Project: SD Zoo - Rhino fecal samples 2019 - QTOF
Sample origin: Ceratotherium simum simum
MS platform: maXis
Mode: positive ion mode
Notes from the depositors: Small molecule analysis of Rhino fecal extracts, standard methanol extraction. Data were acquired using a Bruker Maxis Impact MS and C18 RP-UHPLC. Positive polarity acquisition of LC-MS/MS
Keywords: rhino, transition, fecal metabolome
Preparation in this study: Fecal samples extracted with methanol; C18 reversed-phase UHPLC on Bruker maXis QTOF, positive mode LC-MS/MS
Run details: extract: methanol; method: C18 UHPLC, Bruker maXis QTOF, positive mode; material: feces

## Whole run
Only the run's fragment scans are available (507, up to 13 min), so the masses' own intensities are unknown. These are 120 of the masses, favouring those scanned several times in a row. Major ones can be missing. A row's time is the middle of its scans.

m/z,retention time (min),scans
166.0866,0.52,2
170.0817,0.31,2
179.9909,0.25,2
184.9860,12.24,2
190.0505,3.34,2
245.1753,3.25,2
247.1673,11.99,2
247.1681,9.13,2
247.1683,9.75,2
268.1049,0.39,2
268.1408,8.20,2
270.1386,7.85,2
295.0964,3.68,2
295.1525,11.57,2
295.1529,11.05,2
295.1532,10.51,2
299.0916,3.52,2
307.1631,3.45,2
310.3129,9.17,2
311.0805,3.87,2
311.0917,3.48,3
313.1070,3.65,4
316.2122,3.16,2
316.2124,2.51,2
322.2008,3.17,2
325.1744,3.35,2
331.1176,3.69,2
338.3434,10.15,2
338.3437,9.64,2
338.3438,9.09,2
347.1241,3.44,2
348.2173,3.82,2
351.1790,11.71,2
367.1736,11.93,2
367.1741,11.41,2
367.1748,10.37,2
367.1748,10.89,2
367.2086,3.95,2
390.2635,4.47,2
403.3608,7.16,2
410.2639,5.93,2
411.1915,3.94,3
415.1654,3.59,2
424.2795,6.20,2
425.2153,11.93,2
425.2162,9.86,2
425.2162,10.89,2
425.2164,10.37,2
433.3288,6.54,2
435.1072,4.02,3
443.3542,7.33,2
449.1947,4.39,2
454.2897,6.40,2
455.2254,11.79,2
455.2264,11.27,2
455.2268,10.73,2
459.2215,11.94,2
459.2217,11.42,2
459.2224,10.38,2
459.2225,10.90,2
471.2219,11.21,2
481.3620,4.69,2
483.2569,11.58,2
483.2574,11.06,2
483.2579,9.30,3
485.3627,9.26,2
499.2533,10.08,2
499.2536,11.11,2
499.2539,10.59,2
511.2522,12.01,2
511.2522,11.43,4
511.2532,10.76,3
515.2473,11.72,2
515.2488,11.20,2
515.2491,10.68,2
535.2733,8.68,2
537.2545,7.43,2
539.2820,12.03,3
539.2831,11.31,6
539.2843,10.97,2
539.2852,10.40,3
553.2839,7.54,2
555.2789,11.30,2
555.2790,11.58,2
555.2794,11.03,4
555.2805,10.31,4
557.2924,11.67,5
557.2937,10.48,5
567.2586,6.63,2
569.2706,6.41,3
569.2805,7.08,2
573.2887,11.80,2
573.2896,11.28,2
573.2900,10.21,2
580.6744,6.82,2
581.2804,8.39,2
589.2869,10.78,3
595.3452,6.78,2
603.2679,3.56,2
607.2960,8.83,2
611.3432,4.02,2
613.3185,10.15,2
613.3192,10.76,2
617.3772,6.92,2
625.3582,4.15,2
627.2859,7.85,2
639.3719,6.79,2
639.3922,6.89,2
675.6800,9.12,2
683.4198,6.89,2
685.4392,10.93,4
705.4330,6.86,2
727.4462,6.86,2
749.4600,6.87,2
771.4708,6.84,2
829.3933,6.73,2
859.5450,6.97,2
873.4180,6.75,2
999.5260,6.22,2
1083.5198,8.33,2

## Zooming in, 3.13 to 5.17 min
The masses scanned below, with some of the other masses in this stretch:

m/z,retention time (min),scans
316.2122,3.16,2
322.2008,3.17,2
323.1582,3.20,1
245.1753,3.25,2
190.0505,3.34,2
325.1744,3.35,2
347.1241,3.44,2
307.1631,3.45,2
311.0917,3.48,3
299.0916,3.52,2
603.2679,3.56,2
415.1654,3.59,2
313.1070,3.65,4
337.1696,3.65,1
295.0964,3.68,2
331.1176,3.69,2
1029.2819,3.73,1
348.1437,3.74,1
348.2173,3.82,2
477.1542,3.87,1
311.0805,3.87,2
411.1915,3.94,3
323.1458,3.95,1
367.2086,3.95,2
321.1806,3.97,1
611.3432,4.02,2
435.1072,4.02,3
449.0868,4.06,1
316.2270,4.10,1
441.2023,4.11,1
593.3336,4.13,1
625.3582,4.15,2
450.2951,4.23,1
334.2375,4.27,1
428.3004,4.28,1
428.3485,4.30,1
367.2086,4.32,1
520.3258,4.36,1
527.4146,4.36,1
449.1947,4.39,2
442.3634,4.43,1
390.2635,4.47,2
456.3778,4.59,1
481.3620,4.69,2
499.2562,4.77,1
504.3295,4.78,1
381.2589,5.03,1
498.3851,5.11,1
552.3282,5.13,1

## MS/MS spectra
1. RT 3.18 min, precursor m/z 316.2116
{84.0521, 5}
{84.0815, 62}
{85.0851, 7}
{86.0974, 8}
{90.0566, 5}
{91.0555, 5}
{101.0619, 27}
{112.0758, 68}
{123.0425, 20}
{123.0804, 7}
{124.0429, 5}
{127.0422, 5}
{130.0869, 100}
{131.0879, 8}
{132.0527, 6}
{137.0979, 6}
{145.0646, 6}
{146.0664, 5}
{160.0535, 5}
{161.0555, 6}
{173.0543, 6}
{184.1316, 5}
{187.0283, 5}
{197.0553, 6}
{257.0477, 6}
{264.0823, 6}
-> Tentative composition C16H30NO5+.
Peak assignments: 84.0815 C5H10N+ | 86.0974 C5H12N+ | 90.0566 C3H8NO2+ | 91.0555 C7H7+ | 101.0619 C5H9O2+ | 112.0758 C6H10NO+ | 123.0804 C8H11O+ | 130.0869 C6H12NO2+ | 137.0979 C9H13O+ | 145.0646 C10H9O+

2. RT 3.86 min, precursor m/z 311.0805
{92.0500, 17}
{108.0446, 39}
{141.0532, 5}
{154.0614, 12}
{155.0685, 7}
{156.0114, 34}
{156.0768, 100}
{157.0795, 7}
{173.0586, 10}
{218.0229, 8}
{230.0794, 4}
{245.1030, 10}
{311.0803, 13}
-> [M+H]+ of C12H14N4O4S, probably Sulfadimethoxine, COc1cc(NS(=O)(=O)c2ccc(N)cc2)nc(OC)n1. Class: Benzene and substituted derivatives.
Possible structures for C12H14N4O4S [M+H]+ (probability): Sulfadimethoxine, COc1cc(NS(=O)(=O)c2ccc(N)cc2)nc(OC)n1: 0.79 | sulphamoprine, COc1cc(OC)nc(NS(=O)(=O)c2ccc(N)cc2)n1: 0.09 | Sulfadoxine, COc1ncnc(NS(=O)(=O)c2ccc(N)cc2)c1OC: 0.05 | other: 0.07
Peak assignments: 92.0500 C6H6N+ (piece *c1ccc(N)cc1) | 108.0446 C6H6NO+ | 154.0614 C6H8N3O2+ (piece *Nc1cc(OC)nc(OC)n1) | 156.0114 C6H6NO2S+ (piece *S(=O)(=O)c1ccc(N)cc1) | 156.0768 C6H10N3O2+ (piece *Nc1cc(OC)nc(OC)n1) | 245.1030 C12H13N4O2+ | 311.0803 precursor

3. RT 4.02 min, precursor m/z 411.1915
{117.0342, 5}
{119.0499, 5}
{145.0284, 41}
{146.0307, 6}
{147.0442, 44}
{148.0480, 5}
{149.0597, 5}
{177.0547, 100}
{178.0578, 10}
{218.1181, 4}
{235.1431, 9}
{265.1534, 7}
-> [M+H]+ of C23H26N2O5, probably COc1cc(C=CC(=O)NCCCCNC(=O)C=Cc2ccc(O)cc2)ccc1O. Class: Cinnamic acids and derivatives.
Possible structures for C23H26N2O5 [M+H]+ (probability): COc1cc(C=CC(=O)NCCCCNC(=O)C=Cc2ccc(O)cc2)ccc1O: 0.72 | Coumaroyl feruloylputrescine, COc1cc(C=CC(=O)N(CCCCN)C(=O)C=Cc2ccc(O)cc2)ccc1O: 0.04 | other: 0.24
Peak assignments: 117.0342 C8H5O+ | 119.0499 C8H7O+ (piece *C=Cc1ccc(O)cc1) | 145.0284 C9H5O2+ | 147.0442 C9H7O2+ coumaroyl acylium | 149.0597 C9H9O2+ | 177.0547 C10H9O3+ feruloyl acylium | 218.1181 C13H16NO2+ (piece *CCCCNC(=O)C=Cc1ccc(O)cc1) | 235.1431 C13H19N2O2+ (piece *NCCCCNC(=O)C=Cc1ccc(O)cc1) | 265.1534 C14H21N2O3+

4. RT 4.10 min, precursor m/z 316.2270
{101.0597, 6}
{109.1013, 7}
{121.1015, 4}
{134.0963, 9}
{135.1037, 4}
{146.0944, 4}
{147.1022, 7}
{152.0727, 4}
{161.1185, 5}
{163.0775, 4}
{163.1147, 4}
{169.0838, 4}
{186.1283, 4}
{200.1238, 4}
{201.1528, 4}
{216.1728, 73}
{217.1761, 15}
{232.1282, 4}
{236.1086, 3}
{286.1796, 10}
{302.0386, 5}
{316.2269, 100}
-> Composition C20H30NO2+; not identified further.

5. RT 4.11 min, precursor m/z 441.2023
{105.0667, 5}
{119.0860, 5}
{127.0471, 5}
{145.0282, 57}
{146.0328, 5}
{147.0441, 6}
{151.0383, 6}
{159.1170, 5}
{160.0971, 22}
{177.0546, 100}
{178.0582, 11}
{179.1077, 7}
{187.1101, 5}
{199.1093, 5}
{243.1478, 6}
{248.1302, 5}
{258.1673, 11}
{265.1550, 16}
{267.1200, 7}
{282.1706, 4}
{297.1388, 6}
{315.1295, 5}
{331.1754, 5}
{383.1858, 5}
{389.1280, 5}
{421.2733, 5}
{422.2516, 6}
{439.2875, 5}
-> [M+H]+ of C24H28N2O6, probably Diferuloyl putrescine, COc1cc(C=CC(=O)NCCCCNC(=O)C=Cc2ccc(O)c(OC)c2)ccc1O.
Possible structures for C24H28N2O6 [M+H]+ (probability): Diferuloyl putrescine, COc1cc(C=CC(=O)NCCCCNC(=O)C=Cc2ccc(O)c(OC)c2)ccc1O: 0.79 | COc1cc(C=CC(=O)N(CCCCN)C(=O)C=Cc2ccc(O)c(OC)c2)ccc1O: 0.05 | other: 0.16
Peak assignments: 105.0667 C3H9N2O2+ | 119.0860 C9H11+ | 145.0282 C9H5O2+ | 147.0441 C9H7O2+ coumaroyl acylium | 151.0383 C8H7O3+ | 159.1170 C12H15+ | 160.0971 C7H14NO3+ | 177.0546 C10H9O3+ feruloyl acylium | 179.1077 C11H15O2+ | 187.1101 C8H15N2O3+ | 199.1093 C9H15N2O3+ | 248.1302 C14H18NO3+ (piece *CCCCNC(=O)C=Cc1ccc(O)c(OC)c1) | 265.1550 C14H21N2O3+ (piece *NCCCCNC(=O)C=Cc1ccc(O)c(OC)c1) | 267.1200 C21H15+ | 282.1706 C15H24NO4+ | 297.1388 C21H17N2+ | 383.1858 C23H27O5+

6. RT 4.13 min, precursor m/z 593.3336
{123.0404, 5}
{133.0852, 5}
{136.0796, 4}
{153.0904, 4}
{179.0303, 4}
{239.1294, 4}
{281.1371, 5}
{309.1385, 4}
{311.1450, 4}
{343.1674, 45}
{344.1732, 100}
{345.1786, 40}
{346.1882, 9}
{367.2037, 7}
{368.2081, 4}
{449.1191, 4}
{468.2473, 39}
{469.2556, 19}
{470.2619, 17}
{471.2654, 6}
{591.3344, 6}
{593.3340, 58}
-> C33H45N4O6+; most likely C33H44N4O6 as [M+H]+. No structure assigned. Class: Tetrapyrroles and derivatives.
Possible structures for C33H44N4O6 [M+H]+ (probability): CCC1=C(C)C(=O)NC1CC1=NC(=Cc2[nH]c(CC3NC(=O)C(CC)C3C)c(C)c2CCC(=O)O)C(CCC(=O)O)=C1C (in silico): 0.12 | CCC=C(C)C(Cc1[nH]c(C=C2N=C(CC3NC(=O)C(C)=C3CC)C(C)=C2CCC(=O)O)c(CCC(=O)O)c1C)NC=O: 0.04 | other: 0.84
Peak assignments: 179.0303 C4H7N2O6+ | 281.1371 C15H21O5+ | 311.1450 C23H19O+ | 368.2081 C19H30NO6+ | 468.2473 C26H34N3O5+ | 470.2619 C26H36N3O5+ | 593.3340 precursor

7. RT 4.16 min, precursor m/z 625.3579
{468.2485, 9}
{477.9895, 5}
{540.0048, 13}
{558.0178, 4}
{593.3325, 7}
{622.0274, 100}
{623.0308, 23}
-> Composition C34H49N4O7+; not identified further. A better scan would help confirm this. Some main peaks are unassigned, so the spectrum may be mixed.

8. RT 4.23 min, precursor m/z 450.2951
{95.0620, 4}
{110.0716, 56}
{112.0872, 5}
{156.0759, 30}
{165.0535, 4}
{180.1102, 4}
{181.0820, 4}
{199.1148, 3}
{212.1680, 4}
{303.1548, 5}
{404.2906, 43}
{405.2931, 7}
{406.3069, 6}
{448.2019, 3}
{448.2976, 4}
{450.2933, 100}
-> Tentative composition C24H40N3O5+. A better scan would help confirm this.
Peak assignments: 95.0620 C5H7N2+ | 110.0716 C5H8N3+ | 112.0872 C5H10N3+ | 156.0759 C6H10N3O2+ | 199.1148 C14H15O+ | 404.2906 C23H38N3O3+ | 406.3069 C23H40N3O3+ | 450.2933 precursor

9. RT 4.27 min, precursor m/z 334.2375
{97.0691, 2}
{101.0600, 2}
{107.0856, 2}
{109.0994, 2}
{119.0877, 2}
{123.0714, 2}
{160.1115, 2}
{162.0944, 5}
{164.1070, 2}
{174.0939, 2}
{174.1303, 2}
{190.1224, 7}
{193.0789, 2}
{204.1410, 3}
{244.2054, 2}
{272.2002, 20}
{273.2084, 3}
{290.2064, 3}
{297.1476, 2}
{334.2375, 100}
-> Tentative composition C20H32NO3+.
Peak assignments: 101.0600 C5H9O2+ | 107.0856 C8H11+ | 119.0877 C9H11+ | 160.1115 C11H14N+ | 164.1070 C10H14NO+ | 174.0939 C11H12NO+ | 174.1303 C12H16N+ | 190.1224 C12H16NO+ | 204.1410 C13H18NO+ | 244.2054 C17H26N+ | 272.2002 C18H26NO+ | 334.2375 precursor

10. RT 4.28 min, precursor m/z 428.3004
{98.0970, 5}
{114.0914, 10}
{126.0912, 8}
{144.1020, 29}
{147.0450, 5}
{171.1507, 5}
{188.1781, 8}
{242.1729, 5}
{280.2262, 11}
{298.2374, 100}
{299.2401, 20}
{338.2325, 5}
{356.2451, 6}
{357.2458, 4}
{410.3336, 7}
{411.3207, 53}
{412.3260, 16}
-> Tentative composition C23H42NO6+.
Peak assignments: 98.0970 C6H12N+ | 114.0914 C6H12NO+ | 126.0912 C7H12NO+ | 144.1020 C7H14NO2+ | 147.0450 C9H7O2+ | 280.2262 C17H30NO2+ | 298.2374 C17H32NO3+ | 338.2325 C19H32NO4+ | 356.2451 C19H34NO5+ | 357.2458 C23H33O3+

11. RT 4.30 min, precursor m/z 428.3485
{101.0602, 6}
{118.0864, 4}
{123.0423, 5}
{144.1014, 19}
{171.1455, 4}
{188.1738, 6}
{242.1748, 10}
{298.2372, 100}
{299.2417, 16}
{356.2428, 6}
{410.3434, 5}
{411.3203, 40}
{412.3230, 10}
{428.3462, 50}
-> Tentative composition C23H46N3O4+.
Possible structures for C23H45N3O4 [M+H]+ (probability): CC(=O)NCCCCNCCCNC(=O)CCCCCCCCCCCCC(=O)O (in silico): 0.18 | other: 0.82
Peak assignments: 101.0602 C5H9O2+ | 118.0864 C5H12NO2+ | 144.1014 C7H14NO2+ | 242.1748 C13H24NO3+ | 298.2372 C17H32NO3+ | 410.3434 C23H44N3O3+ | 411.3203 C23H43N2O4+ | 428.3462 precursor

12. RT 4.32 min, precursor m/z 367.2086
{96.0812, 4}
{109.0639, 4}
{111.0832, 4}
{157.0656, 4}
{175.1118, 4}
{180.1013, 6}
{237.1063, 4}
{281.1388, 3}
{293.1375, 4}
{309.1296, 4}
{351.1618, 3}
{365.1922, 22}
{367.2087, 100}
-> Tentative composition C18H32NaO6+. A better scan would help confirm this.

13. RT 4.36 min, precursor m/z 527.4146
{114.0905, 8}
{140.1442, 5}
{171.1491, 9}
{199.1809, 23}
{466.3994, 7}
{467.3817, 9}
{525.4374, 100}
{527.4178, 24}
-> Composition C28H55N4O5+; not identified further. A better scan would help confirm this. Some main peaks are unassigned, so the spectrum may be mixed.

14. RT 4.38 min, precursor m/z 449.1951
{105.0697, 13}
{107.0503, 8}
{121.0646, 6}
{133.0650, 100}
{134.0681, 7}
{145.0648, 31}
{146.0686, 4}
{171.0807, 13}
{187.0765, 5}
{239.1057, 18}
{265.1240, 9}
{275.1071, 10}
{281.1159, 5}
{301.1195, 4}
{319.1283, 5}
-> C27H29O6+; most likely C27H28O6 as [M+H]+. No structure assigned.
Peak assignments: 105.0697 C8H9+ | 107.0503 C7H7O+ | 121.0646 C8H9O+ | 133.0650 C9H9O+ | 145.0648 C10H9O+ | 171.0807 C12H11O+ | 187.0765 C12H11O2+ | 239.1057 C16H15O2+ | 265.1240 C18H17O2+ | 275.1071 C19H15O2+ | 281.1159 C18H17O3+

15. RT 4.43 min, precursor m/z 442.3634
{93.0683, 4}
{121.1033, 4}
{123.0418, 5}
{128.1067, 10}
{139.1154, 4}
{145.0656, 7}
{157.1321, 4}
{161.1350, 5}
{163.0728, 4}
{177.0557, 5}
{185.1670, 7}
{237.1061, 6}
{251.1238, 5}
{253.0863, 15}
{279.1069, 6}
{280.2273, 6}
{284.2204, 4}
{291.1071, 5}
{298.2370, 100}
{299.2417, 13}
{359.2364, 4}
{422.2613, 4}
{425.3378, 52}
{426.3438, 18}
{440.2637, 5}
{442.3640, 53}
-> C24H48N3O4+; most likely C24H47N3O4 as [M+H]+. No structure assigned. Class: Fatty Acyls.
Peak assignments: 121.1033 C9H13+ | 128.1067 C7H14NO+ | 145.0656 C10H9O+ | 161.1350 C12H17+ | 163.0728 C5H11N2O4+ | 177.0557 C10H9O3+ | 185.1670 C10H21N2O+ | 284.2204 C16H30NO3+ | 298.2370 C17H32NO3+ | 425.3378 C24H45N2O4+ | 442.3640 precursor

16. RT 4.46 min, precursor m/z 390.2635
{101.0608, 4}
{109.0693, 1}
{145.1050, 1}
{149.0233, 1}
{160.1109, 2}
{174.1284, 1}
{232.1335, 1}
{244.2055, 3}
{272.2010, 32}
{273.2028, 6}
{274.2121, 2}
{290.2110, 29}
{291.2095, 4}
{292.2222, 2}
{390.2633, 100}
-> C23H36NO4+; most likely C23H35NO4 as [M+H]+. No structure assigned.
Peak assignments: 101.0608 C5H9O2+ | 149.0233 C8H5O3+ | 160.1109 C11H14N+ | 174.1284 C12H16N+ | 232.1335 C14H18NO2+ | 244.2055 C17H26N+ | 272.2010 C18H26NO+ | 290.2110 C18H28NO2+ | 291.2095 C22H27+ | 390.2633 precursor

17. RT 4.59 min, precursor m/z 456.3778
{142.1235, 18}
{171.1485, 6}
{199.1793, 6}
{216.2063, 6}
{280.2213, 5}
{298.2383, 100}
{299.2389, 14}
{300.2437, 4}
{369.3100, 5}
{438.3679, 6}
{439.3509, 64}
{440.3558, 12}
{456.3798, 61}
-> C25H50N3O4+; most likely C25H49N3O4 as [M+H]+. No structure assigned.
Peak assignments: 142.1235 C8H16NO+ | 171.1485 C9H19N2O+ | 199.1793 C11H23N2O+ | 216.2063 C11H26N3O+ | 280.2213 C12H30N3O4+ | 298.2383 C17H32NO3+ | 369.3100 C21H41N2O3+ | 438.3679 C25H48N3O3+ | 439.3509 C25H47N2O4+ | 456.3798 precursor

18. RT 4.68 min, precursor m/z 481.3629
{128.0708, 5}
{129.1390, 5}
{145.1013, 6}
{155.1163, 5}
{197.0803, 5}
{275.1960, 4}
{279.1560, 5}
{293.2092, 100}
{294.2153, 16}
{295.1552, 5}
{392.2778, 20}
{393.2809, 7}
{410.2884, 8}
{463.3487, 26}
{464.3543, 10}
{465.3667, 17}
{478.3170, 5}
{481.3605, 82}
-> Tentative composition C27H49N2O5+.
Peak assignments: 128.0708 C6H10NO2+ | 129.1390 C7H17N2+ | 145.1013 C11H13+ | 275.1960 C13H27N2O4+ | 295.1552 C16H23O5+ | 392.2778 C23H38NO4+ | 410.2884 C23H40NO5+ | 481.3605 precursor

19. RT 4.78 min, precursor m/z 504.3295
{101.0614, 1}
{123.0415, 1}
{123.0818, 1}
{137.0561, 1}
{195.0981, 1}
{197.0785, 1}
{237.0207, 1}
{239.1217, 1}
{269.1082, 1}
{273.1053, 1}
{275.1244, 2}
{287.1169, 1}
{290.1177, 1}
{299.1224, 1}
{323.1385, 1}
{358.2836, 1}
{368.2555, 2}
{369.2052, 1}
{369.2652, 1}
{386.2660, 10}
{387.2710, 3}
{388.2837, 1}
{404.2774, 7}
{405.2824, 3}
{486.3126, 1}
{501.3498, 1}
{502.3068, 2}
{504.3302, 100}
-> Tentative composition C29H46NO6+.
Peak assignments: 101.0614 C5H9O2+ | 123.0818 C8H11O+ | 369.2652 C21H37O5+ | 388.2837 C24H38NO3+ | 404.2774 C24H38NO4+ | 504.3302 precursor

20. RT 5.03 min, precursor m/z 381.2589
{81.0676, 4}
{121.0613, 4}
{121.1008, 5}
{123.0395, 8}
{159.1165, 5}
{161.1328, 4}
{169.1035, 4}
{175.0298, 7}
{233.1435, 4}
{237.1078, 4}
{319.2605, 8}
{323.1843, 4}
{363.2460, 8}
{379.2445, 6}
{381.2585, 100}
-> Tentative composition C23H35F2O2+. A better scan would help confirm this.

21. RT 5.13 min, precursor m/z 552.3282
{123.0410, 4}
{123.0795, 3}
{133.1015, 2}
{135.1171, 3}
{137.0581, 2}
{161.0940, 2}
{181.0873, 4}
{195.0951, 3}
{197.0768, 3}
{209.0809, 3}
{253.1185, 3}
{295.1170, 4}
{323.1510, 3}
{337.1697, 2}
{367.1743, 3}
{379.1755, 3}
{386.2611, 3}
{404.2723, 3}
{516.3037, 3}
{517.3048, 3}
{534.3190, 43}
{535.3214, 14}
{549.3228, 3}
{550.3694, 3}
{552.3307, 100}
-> Tentative composition C33H46NO6+. A better scan would help confirm this.
Peak assignments: 123.0795 C8H11O+ | 133.1015 C10H13+ | 135.1171 C10H15+ | 295.1170 C15H19O6+ | 323.1510 C17H23O6+ | 534.3190 C33H44NO5+ | 552.3307 precursor

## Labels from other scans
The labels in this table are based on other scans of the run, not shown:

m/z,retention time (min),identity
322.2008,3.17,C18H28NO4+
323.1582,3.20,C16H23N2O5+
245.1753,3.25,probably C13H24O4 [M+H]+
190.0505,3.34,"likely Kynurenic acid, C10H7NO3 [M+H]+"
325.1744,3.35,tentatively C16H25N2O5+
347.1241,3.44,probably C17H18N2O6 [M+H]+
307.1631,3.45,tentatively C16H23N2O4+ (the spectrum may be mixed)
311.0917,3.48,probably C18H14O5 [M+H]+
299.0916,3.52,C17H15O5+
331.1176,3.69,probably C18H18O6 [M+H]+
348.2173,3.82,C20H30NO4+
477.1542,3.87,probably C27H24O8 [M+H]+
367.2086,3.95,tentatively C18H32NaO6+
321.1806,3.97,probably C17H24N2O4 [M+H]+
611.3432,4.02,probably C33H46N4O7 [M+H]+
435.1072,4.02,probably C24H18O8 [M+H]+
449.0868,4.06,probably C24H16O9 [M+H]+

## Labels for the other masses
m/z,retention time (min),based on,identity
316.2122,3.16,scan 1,tentatively C16H30NO5+
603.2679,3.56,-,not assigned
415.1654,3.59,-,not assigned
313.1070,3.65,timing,probably [M+H-H2O]+ of the molecule that gives 331.1176 (C18H18O6)
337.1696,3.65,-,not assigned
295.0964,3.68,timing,probably [M+H-2H2O]+ of the molecule that gives 331.1176 (C18H18O6)
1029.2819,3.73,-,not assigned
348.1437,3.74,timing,probably [M+NH4]+ of the molecule that gives 331.1176 (C18H18O6)
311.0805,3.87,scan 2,"likely Sulfadimethoxine, C12H14N4O4S [M+H]+, often an added standard"
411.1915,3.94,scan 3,"likely COc1cc(C=CC(=O)NCCCCNC(=O)C=Cc2ccc(O)cc2)ccc1O, C23H26N2O5 [M+H]+"
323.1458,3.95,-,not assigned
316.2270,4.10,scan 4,probably C20H30NO2+
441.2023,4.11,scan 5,"likely Diferuloyl putrescine, C24H28N2O6 [M+H]+"
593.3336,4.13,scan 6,probably C33H44N4O6 [M+H]+
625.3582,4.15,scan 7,probably C34H49N4O7+ (the spectrum may be mixed)
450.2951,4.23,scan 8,tentatively C24H40N3O5+
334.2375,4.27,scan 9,tentatively C20H32NO3+
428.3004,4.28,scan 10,tentatively C23H42NO6+
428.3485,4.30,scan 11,tentatively C23H46N3O4+
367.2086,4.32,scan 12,tentatively C18H32NaO6+
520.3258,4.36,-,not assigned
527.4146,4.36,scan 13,probably C28H55N4O5+ (the spectrum may be mixed)
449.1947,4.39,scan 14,probably C27H28O6 [M+H]+
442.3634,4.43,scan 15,probably C24H47N3O4 [M+H]+
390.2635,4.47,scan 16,probably C23H35NO4 [M+H]+
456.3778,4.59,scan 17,probably C25H49N3O4 [M+H]+
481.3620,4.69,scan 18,tentatively C27H49N2O5+
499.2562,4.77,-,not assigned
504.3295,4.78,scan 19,tentatively C29H46NO6+
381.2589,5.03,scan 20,tentatively C23H35F2O2+
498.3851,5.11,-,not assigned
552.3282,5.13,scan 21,tentatively C33H46NO6+

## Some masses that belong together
- At 3.69 min, 4 masses probably come from one molecule, C18H18O6: 331.1176 [M+H]+, 348.1437 [M+NH4]+, 313.1070 [M+H-H2O]+ and 295.0964 [M+H-2H2O]+.